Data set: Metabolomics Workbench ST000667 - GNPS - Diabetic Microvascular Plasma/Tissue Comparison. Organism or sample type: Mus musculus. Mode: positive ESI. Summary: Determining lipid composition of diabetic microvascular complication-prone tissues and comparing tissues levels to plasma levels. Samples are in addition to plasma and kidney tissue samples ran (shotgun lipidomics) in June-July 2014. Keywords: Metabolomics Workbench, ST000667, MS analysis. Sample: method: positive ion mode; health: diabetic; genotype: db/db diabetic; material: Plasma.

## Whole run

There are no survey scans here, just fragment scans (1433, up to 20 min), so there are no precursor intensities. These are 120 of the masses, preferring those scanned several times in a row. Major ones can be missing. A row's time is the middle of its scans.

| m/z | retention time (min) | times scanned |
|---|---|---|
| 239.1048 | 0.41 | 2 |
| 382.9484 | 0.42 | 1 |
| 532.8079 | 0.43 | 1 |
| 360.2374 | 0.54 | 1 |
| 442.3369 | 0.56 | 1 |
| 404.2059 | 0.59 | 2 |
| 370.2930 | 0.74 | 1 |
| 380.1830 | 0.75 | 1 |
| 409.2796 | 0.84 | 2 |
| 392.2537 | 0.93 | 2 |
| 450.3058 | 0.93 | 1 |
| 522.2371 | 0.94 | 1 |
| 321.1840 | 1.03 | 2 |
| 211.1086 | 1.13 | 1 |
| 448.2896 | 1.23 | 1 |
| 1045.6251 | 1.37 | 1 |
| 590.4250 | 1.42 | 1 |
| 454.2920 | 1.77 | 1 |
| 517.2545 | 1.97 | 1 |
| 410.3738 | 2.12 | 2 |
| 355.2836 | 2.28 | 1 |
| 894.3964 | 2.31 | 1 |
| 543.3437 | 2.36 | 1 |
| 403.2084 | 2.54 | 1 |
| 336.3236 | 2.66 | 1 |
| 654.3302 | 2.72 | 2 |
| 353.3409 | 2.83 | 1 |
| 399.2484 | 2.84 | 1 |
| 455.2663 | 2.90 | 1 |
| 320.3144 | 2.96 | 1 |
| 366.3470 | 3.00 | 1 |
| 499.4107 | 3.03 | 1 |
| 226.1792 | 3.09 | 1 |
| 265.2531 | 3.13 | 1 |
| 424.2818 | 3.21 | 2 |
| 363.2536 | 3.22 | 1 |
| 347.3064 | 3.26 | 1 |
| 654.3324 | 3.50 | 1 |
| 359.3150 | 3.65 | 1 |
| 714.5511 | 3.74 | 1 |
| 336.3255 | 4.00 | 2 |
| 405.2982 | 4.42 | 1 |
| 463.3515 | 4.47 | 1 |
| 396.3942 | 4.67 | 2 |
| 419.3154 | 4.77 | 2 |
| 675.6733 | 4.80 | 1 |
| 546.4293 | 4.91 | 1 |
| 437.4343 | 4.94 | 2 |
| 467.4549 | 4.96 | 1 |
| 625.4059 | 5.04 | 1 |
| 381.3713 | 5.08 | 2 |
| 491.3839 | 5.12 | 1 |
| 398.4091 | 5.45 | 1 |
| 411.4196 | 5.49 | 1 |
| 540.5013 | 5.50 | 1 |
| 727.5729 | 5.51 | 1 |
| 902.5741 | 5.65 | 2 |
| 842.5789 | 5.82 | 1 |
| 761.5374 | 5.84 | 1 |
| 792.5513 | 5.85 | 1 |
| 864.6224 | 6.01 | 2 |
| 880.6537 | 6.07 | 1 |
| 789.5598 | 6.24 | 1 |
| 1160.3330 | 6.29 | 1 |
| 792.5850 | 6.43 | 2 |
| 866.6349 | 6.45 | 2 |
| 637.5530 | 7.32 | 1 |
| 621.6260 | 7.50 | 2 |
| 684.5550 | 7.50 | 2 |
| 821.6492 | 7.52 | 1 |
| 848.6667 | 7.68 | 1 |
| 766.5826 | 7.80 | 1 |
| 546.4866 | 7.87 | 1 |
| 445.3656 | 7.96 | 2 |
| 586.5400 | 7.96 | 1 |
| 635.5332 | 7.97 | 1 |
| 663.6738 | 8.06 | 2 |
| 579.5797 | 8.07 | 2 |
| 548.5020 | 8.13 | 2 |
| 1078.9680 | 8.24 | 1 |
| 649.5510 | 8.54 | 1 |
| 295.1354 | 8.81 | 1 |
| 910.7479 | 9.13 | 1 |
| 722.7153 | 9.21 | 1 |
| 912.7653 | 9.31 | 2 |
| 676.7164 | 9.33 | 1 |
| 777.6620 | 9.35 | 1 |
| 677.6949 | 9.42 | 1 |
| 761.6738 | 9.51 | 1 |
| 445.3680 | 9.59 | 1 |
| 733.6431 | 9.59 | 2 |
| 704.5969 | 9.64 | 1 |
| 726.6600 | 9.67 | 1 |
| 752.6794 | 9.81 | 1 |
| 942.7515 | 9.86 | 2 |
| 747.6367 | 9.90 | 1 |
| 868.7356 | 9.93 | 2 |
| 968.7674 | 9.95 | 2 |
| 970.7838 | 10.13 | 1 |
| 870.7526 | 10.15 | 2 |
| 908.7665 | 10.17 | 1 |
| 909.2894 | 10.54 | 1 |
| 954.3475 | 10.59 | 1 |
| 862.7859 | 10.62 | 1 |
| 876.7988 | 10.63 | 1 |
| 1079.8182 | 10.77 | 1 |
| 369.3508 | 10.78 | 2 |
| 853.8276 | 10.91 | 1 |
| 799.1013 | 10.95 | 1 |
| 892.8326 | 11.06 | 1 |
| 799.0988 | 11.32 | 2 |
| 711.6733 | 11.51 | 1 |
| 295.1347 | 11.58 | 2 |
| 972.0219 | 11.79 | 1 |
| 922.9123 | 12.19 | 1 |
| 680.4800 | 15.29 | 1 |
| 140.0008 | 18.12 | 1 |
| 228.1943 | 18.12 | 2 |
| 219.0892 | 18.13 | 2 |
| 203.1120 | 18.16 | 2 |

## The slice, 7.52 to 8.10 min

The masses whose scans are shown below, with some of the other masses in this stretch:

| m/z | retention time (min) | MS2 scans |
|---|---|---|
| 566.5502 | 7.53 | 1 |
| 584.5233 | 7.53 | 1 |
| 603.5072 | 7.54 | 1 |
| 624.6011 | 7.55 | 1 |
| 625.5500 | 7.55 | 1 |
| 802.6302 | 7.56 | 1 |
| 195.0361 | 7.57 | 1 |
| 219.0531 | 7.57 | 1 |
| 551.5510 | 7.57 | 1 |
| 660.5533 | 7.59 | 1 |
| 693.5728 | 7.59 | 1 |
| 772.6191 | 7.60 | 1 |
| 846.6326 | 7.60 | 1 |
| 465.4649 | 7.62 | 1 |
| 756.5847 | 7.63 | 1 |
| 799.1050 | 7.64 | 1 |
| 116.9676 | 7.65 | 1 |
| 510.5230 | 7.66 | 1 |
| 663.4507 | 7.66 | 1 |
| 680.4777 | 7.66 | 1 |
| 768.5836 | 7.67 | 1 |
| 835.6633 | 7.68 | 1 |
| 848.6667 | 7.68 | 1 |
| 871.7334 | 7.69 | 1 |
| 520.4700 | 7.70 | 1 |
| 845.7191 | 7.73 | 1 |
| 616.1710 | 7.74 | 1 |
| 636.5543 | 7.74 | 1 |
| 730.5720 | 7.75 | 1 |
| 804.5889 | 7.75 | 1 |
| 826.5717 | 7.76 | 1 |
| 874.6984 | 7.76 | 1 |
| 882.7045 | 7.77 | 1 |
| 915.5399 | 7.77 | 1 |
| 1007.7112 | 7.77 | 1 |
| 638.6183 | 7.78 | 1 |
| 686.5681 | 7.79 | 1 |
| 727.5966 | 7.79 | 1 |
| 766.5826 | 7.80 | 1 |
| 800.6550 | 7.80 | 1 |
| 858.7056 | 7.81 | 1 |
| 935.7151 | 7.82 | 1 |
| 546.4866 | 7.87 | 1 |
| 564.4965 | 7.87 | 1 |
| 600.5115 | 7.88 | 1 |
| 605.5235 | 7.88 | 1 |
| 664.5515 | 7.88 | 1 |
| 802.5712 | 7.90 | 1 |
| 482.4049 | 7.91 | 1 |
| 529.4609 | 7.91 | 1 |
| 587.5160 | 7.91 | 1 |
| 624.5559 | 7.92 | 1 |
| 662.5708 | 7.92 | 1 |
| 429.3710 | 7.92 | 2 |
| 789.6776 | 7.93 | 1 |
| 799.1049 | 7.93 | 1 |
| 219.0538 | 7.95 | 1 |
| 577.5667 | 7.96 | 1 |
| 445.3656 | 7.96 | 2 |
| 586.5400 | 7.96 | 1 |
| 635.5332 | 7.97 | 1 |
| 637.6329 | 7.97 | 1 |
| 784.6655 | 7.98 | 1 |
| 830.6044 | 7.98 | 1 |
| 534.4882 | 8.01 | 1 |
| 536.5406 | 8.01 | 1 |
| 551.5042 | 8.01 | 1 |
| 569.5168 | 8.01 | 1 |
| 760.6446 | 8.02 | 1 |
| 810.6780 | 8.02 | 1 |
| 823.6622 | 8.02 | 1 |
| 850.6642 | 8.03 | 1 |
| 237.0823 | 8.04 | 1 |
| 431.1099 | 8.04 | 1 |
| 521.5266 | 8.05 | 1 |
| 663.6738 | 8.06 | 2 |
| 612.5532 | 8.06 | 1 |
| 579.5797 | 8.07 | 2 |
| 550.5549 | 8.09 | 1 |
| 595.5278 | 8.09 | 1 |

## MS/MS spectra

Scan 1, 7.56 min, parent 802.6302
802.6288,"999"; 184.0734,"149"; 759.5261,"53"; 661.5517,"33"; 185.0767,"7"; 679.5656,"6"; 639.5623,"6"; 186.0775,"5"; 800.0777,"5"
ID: Lipid: PC 37:1 (C45H88NO8P, [M+H]+).
Peak formulas, by exact mass:
184.0734: C5H15NO4P+
661.5517: C38H78O6P+
802.6288: C45H89NO8P+ (precursor)

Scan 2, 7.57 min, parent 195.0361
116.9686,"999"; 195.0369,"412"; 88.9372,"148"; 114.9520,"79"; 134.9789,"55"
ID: Likely inorganic or metal-containing ion.

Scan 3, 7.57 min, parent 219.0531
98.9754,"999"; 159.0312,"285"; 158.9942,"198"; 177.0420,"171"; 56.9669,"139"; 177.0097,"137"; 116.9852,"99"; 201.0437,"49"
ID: Likely metal adduct ion.

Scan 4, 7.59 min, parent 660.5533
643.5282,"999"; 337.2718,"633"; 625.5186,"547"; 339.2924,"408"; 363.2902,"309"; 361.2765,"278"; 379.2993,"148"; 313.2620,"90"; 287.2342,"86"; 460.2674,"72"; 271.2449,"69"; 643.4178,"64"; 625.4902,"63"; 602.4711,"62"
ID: Ion formula C41H74NO5+; adduct and structure open. Likely class: Glycerolipids.
Peak formulas, by exact mass:
337.2718: C21H37O3+
339.2924: C24H37N+•
361.2765: C26H35N+•
363.2902: C23H39O3+
625.5186: C41H69O4+ (H2O + NH3 lost)
643.5282: C41H71O5+ (NH3 lost)

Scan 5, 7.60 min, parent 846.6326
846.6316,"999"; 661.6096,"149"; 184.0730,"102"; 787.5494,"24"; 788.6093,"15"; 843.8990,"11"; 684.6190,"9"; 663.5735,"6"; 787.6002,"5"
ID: Likely the lipid PC O-40:4 (C48H90NO7P, [M+Na]+). This ion alone may not settle the call.

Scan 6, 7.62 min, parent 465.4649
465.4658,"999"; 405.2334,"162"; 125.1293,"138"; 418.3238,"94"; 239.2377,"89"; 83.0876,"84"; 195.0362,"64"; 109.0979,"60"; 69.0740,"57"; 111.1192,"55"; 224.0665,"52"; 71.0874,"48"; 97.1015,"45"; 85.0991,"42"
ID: Fragments with one fitting formula: 97.1015 C7H13+.

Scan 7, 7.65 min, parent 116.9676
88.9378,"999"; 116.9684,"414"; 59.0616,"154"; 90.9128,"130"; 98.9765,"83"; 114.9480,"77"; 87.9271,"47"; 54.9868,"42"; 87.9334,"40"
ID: Likely inorganic or metal-containing ion.

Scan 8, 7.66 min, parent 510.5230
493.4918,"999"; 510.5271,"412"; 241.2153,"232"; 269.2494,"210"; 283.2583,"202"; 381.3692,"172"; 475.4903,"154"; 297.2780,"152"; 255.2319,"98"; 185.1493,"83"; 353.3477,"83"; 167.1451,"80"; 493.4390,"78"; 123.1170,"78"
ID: Tentative composition C33H68NO2+.

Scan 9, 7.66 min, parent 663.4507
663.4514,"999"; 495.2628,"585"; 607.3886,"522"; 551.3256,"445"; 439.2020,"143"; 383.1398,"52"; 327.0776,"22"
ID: Putatively Tris(2,4-di-tert-butylphenyl)phosphate (C42H63O4P, [M+H]+): CC(C)(C)c1ccc(OP(=O)(Oc2ccc(C(C)(C)C)cc2C(C)(C)C)Oc2ccc(C(C)(C)C)cc2C(C)(C)C)c(C(C)(C)C)c1. Class: Organic phosphoric acids and derivatives.
Peak formulas, by exact mass:
383.1398: C22H24O4P+
439.2020: C26H32O4P+
551.3256: C34H48O4P+
607.3886: C38H56O4P+ (C4H8 lost)
663.4514: C42H64O4P+ (precursor)

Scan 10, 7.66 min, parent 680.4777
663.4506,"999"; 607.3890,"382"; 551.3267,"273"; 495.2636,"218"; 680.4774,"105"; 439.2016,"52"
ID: Comes out with scan 9, and the two masses fit one molecule, C42H63O4P, as [M+H]+ there and [M+NH4]+ here. [M+NH4]+ of C42H63O4P; probably Tris(2,4-di-tert-butylphenyl)phosphate, CC(C)(C)c1ccc(OP(=O)(Oc2ccc(C(C)(C)C)cc2C(C)(C)C)Oc2ccc(C(C)(C)C)cc2C(C)(C)C)c(C(C)(C)C)c1 or a near isomer. Likely class: Organic phosphoric acids and derivatives.
Possible structures for C42H63O4P [M+NH4]+ (probability):
Tris(2,4-di-tert-butylphenyl)phosphate, CC(C)(C)c1ccc(OP(=O)(Oc2ccc(C(C)(C)C)cc2C(C)(C)C)Oc2ccc(C(C)(C)C)cc2C(C)(C)C)c(C(C)(C)C)c1, p=0.36
tris(3,5-ditert-butylphenyl) phosphate, CC(C)(C)c1cc(OP(=O)(Oc2cc(C(C)(C)C)cc(C(C)(C)C)c2)Oc2cc(C(C)(C)C)cc(C(C)(C)C)c2)cc(C(C)(C)C)c1, p=0.04
none of these, p=0.60
Peak formulas, by exact mass:
439.2016: C26H32O4P+
495.2636: C30H40O4P+
551.3267: C34H48O4P+
607.3890: C38H56O4P+ (C4H11N lost)
663.4506: C42H64O4P+ (NH3 lost)
680.4774: C42H67NO4P+ (precursor)

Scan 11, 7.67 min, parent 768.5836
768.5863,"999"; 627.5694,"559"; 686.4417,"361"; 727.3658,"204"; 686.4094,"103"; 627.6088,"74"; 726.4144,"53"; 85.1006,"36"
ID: Precursor loses C2H8NO4P to 627.5694. Fragments with one fitting formula: 85.1006 C6H13+.

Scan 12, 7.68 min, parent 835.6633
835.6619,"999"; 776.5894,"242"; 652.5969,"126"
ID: C47H93N2NaO6P+; most likely C47H93N2O6P as [M+Na]+. No structure assigned.
Peak formulas, by exact mass:
776.5894: C44H84NNaO6P+ (C3H9N lost)
835.6619: C47H93N2NaO6P+ (precursor)

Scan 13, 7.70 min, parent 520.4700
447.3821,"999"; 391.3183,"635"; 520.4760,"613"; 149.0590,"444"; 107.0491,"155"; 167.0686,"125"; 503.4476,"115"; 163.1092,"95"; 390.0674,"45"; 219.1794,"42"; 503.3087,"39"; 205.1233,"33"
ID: Tentatively hexadecyl 3-(3,5-ditert-butyl-4-hydroxyphenyl)propanoate, CCCCCCCCCCCCCCCCOC(=O)CCc1cc(C(C)(C)C)c(O)c(C(C)(C)C)c1 or a related isomer (C33H58O3, [M+NH4]+). Likely class: Fatty Acyls.
Peak formulas, by exact mass:
107.0491: C7H7O+
149.0590: C9H9O2+
447.3821: C29H51O3+ (C4H11N lost)
503.4476: C33H59O3+ (NH3 lost)
520.4760: C33H62NO3+ (precursor)

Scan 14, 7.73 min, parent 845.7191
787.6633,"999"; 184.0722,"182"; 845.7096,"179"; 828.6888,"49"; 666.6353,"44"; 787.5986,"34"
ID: Likely the lipid HexCer 42:1;O3 (C48H93NO9, [M+NH4]+). This scan alone may not settle the call.
Peak formulas, by exact mass:
787.6633: C46H91O9+ (C2H6N2 lost)
828.6888: C48H94NO9+ (NH3 lost)
845.7096: C48H97N2O9+ (precursor)

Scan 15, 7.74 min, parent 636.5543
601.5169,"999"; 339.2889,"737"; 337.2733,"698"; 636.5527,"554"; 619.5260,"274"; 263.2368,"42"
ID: [M+NH4]+ of DG 18:1_18:2, C39H70O5 (rule-based lipid annotation).
Peak formulas, by exact mass:
263.2368: C18H31O+
337.2733: C21H37O3+
339.2889: C21H39O3+
601.5169: C39H69O4+ (H2O + NH3 lost)
619.5260: C39H71O5+ (NH3 lost)
636.5527: C39H74NO5+ (precursor)

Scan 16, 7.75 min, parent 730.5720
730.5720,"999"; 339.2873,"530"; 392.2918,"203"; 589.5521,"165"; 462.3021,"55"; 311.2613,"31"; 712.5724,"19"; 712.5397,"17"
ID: Ion formula C41H81NO7P+; adduct and structure open.

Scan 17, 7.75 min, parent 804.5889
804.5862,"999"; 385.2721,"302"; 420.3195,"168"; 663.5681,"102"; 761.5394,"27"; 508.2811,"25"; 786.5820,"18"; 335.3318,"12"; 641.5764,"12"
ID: Ion formula C47H83NO7P+; adduct and structure open. Likely class: Glycerophospholipids.
Peak formulas, by exact mass:
335.3318: C23H43O+
508.2811: C27H43NO6P+
786.5820: C47H81NO6P+ (H2O lost)
804.5862: C47H83NO7P+ (precursor)

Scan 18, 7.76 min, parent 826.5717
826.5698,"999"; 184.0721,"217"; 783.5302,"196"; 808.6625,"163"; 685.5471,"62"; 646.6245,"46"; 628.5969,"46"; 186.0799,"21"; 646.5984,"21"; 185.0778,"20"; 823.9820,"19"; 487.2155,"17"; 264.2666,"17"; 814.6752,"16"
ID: Ion formula C47H82NNaO7P+; adduct and structure open. Likely class: Glycerophospholipids. This ion alone may not settle the call.
Peak formulas, by exact mass:
264.2666: C16H35NNa+
646.6245: C44H81NNa+
783.5302: C45H77NaO7P+ (C2H5N lost)
826.5698: C47H82NNaO7P+ (precursor)

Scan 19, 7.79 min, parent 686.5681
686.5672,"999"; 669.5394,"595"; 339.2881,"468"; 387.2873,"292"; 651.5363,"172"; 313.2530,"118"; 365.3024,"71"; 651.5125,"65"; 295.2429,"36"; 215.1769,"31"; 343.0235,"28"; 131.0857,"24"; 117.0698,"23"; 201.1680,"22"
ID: Ion formula C43H76NO5+; adduct and structure open. Likely class: Glycerolipids.
Peak formulas, by exact mass:
131.0857: C10H11+
295.2429: C22H31+
313.2530: C22H33O+
339.2881: C21H39O3+
387.2873: C25H39O3+
651.5363: C43H71O4+ (H2O + NH3 lost)
686.5672: C43H76NO5+ (precursor)

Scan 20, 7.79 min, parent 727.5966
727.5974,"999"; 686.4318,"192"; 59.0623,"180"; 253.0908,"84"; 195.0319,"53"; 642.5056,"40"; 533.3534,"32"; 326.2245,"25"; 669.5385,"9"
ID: Ion formula C45H79N2O5+; adduct and structure open. This ion alone may not settle the call.

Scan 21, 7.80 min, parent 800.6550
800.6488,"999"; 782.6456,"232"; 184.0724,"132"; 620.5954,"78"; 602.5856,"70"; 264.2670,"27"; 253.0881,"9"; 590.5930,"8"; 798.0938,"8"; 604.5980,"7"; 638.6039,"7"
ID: Precursor loses H2O to 782.6456, C6H12O6 to 620.5954.

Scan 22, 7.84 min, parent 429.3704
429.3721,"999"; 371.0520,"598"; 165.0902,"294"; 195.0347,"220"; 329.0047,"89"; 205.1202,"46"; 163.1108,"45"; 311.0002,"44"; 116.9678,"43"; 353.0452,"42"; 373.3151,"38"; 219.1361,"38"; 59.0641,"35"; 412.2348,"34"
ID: Tentative composition C29H49O2+. This scan alone may not settle the call.

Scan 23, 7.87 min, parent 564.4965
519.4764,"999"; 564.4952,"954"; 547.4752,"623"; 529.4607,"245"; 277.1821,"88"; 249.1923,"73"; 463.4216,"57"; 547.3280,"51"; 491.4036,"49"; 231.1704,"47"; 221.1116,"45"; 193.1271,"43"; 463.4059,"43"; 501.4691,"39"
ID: Tentative composition C35H66NO4+.
Peak formulas, by exact mass:
519.4764: C34H63O3+ (CH3NO lost)
529.4607: C35H61O3+ (H2O + NH3 lost)
547.4752: C35H63O4+ (NH3 lost)
564.4952: C35H66NO4+ (precursor)

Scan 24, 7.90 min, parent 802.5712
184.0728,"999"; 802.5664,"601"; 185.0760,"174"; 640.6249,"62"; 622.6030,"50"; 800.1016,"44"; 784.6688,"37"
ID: Ion formula C45H82NNaO7P+; adduct and structure open. Likely class: Glycerophospholipids. This ion alone may not settle the call.

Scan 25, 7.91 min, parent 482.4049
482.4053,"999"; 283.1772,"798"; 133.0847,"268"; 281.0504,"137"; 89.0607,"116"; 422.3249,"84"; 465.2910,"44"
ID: Tentative composition C25H56NO7+. The call may need more than this one scan.

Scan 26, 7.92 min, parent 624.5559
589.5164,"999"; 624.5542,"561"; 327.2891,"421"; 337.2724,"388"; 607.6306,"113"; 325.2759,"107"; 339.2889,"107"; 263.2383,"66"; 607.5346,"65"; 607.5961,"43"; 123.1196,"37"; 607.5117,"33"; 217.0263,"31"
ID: diacylglycerol; DG 17:0_18:2; C38H70O5; [M+NH4]+.
Peak formulas, by exact mass:
263.2383: C18H31O+
325.2759: C23H35N+•
327.2891: C20H39O3+
337.2724: C21H37O3+
339.2889: C21H39O3+
589.5164: C38H69O4+ (H2O + NH3 lost)
624.5542: C38H74NO5+ (precursor)

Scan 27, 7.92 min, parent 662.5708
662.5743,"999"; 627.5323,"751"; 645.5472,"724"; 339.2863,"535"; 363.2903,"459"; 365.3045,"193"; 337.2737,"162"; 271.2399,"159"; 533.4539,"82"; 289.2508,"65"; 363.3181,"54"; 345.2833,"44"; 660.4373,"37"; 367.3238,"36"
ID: Lipid: DG 38:4 (C41H72O5, [M+NH4]+).
Peak formulas, by exact mass:
337.2737: C21H37O3+
363.2903: C23H39O3+
365.3045: C23H41O3+
533.4539: C34H61O4+
627.5323: C41H71O4+ (H2O + NH3 lost)
645.5472: C41H73O5+ (NH3 lost)
662.5743: C41H76NO5+ (precursor)

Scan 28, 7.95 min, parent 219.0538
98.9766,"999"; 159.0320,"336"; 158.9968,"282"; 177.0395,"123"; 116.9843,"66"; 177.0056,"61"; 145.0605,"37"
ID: Likely metal adduct ion.

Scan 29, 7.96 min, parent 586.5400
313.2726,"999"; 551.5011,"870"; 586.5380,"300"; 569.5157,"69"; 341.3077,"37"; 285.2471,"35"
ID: Fragments are those of a diacylglycerol. Mass fits DG 16:0_16:0, C35H68O5, as [M+NH4]+.
Peak formulas, by exact mass:
313.2726: C19H37O3+
551.5011: C35H67O4+ (H2O + NH3 lost)
569.5157: C35H69O5+ (NH3 lost)
586.5380: C35H72NO5+ (precursor)

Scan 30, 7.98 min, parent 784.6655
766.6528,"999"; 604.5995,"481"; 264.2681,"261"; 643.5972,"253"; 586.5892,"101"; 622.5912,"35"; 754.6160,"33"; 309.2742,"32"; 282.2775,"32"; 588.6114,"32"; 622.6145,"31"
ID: C46H90NO8+; most likely C46H89NO8 as [M+H]+. No structure assigned. Likely class: Sphingolipids.
Peak formulas, by exact mass:
264.2681: C18H34N+
586.5892: C40H76NO+
604.5995: C40H78NO2+
766.6528: C46H88NO7+ (H2O lost)

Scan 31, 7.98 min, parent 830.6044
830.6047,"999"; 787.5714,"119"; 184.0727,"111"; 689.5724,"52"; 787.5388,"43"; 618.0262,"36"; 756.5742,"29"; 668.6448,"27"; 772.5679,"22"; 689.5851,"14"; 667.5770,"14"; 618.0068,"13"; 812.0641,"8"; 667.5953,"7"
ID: Tentative composition C47H86NNaO7P+. This ion alone may not settle the call.

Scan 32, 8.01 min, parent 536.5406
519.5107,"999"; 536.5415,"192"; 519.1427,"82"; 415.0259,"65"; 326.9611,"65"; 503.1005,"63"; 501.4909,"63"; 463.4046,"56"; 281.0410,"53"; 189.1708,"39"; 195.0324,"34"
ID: Candidate ion formulas, none certain: C35H70NO2+ 0.77.

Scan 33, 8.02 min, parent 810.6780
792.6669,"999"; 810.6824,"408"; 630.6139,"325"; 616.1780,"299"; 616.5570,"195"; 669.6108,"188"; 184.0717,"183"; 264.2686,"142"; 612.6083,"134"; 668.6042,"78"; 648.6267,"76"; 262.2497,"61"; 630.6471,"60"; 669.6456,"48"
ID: Precursor loses H2O to 792.6669, C6H12O6 to 630.6139. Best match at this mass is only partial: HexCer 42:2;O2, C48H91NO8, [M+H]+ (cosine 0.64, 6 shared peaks).

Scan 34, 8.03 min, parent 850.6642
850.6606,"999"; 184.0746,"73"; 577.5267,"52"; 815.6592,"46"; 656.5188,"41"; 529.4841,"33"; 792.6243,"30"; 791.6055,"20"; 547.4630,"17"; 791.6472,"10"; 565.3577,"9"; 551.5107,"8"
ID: Level 3: PC O-42:5 | C50H92NO7P | [M+H]+.
Peak formulas, by exact mass:
792.6243: C47H87NO6P+ (C3H6O lost)
850.6606: C50H93NO7P+ (precursor)

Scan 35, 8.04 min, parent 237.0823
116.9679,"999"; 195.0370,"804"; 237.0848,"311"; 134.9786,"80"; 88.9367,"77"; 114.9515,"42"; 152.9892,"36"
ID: Likely inorganic or metal-containing ion.

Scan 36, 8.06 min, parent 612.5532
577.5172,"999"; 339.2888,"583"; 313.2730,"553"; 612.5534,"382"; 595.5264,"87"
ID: The fragments point to diacylglycerol: DG 16:0_18:1, C37H70O5, [M+NH4]+.
Peak formulas, by exact mass:
313.2730: C19H37O3+
339.2888: C21H39O3+
577.5172: C37H69O4+ (H2O + NH3 lost)
595.5264: C37H71O5+ (NH3 lost)
612.5534: C37H74NO5+ (precursor)

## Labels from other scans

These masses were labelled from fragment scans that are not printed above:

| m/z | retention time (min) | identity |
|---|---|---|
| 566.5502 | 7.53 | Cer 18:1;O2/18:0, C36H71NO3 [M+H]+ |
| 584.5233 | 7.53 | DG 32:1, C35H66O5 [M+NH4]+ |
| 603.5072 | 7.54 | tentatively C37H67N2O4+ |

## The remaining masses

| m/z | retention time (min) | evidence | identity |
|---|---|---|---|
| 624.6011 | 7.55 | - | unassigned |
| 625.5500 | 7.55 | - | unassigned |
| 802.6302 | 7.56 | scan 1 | PC 37:1, C45H88NO8P [M+H]+ |
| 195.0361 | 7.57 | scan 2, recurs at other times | probably an inorganic or metal-containing ion (perhaps background, or a peak's tail) |
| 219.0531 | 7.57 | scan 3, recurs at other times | probably a metal adduct ion (perhaps background, or a peak's tail) |
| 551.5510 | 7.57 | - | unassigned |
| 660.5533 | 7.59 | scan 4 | C41H74NO5+ |
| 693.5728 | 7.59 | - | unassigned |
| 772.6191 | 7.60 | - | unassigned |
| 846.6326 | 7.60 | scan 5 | likely PC O-40:4, C48H90NO7P [M+Na]+ |
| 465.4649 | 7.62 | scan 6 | unassigned |
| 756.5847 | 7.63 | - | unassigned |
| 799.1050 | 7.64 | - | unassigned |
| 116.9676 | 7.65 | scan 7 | probably an inorganic or metal-containing ion |
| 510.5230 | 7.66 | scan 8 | tentatively C33H68NO2+ |
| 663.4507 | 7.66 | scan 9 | putatively Tris(2,4-di-tert-butylphenyl)phosphate, C42H63O4P [M+H]+, usually a lab contaminant |
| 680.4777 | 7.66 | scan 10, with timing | probably [M+NH4]+ of the molecule that gives 663.4507 (putatively Tris(2,4-di-tert-butylphenyl)phosphate), usually a lab contaminant |
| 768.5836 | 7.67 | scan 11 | unassigned |
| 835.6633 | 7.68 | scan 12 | probably C47H93N2O6P [M+Na]+ |
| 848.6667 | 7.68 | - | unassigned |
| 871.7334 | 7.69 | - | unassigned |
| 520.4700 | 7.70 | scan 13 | tentatively hexadecyl 3-(3,5-ditert-butyl-4-hydroxyphenyl)propanoate or an isomer, C33H58O3 [M+NH4]+, usually a lab contaminant |
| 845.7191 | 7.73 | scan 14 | likely HexCer 42:1;O3, C48H93NO9 [M+NH4]+ |
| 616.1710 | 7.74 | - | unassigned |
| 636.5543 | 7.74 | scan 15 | DG 18:1_18:2, C39H70O5 [M+NH4]+ |
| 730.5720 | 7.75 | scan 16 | probably C41H81NO7P+ |
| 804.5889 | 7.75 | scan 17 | C47H83NO7P+ |
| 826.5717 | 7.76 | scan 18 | probably C47H82NNaO7P+ |
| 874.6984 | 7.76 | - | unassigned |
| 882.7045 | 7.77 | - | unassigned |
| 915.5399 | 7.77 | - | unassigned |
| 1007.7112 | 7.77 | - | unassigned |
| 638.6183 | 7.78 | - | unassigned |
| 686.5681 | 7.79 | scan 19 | C43H76NO5+ |
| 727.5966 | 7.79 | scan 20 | probably C45H79N2O5+ |
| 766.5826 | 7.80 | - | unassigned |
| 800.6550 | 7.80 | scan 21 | unassigned |
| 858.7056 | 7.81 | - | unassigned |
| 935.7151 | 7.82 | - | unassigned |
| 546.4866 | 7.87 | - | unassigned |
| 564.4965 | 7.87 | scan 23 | tentatively C35H66NO4+ |
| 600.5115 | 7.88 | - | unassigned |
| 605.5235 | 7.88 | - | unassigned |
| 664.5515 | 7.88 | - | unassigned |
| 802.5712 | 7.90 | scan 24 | probably C45H82NNaO7P+ |
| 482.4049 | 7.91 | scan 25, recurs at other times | tentatively C25H56NO7+ (perhaps background, or a peak's tail) |
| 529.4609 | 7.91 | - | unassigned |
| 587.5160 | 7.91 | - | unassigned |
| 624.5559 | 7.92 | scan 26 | DG 17:0_18:2, C38H70O5 [M+NH4]+ |
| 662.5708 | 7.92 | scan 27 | DG 38:4, C41H72O5 [M+NH4]+ |
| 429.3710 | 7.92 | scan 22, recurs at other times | tentatively C29H49O2+ (perhaps background, or a peak's tail) |
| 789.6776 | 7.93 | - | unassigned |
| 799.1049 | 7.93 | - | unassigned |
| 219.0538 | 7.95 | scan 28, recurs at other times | probably a metal adduct ion (perhaps background, or a peak's tail) |
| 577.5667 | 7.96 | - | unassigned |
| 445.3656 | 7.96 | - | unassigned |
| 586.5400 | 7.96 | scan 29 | DG 16:0_16:0, C35H68O5 [M+NH4]+ |
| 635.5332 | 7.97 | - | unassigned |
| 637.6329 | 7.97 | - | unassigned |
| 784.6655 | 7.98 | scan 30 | probably C46H89NO8 [M+H]+ |
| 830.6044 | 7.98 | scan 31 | tentatively C47H86NNaO7P+ |
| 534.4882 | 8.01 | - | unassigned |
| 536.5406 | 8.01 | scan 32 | unassigned |
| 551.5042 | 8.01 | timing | probably [M+H-H2O]+ of the molecule that gives 586.5400 (DG 16:0_16:0) |
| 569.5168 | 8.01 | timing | probably [M+H]+ of the molecule that gives 586.5400 (DG 16:0_16:0) |
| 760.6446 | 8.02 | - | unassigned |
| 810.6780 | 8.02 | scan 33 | unassigned |
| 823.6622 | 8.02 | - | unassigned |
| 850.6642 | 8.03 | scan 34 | PC O-42:5, C50H92NO7P [M+H]+ |
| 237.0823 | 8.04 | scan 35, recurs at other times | probably an inorganic or metal-containing ion (perhaps background, or a peak's tail) |
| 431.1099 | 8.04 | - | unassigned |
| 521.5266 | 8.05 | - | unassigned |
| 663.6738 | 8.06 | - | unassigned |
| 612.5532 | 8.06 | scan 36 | DG 16:0_18:1, C37H70O5 [M+NH4]+ |
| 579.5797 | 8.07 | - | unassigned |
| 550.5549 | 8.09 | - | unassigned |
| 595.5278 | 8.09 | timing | probably [M+H]+ of the molecule that gives 612.5532 (DG 16:0_18:1) |

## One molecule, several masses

- At 7.66 min, 2 masses probably come from one molecule, putatively Tris(2,4-di-tert-butylphenyl)phosphate (C42H63O4P), usually a lab contaminant: 663.4507 [M+H]+ and 680.4777 [M+NH4]+.
- At 7.96 min, 3 masses probably come from one molecule, DG 16:0_16:0 (C35H68O5): 586.5400 [M+NH4]+, 569.5168 [M+H]+ and 551.5042 [M+H-H2O]+.
- At 8.06 min, 2 masses probably come from one molecule, DG 16:0_18:1 (C37H70O5): 612.5532 [M+NH4]+ and 595.5278 [M+H]+.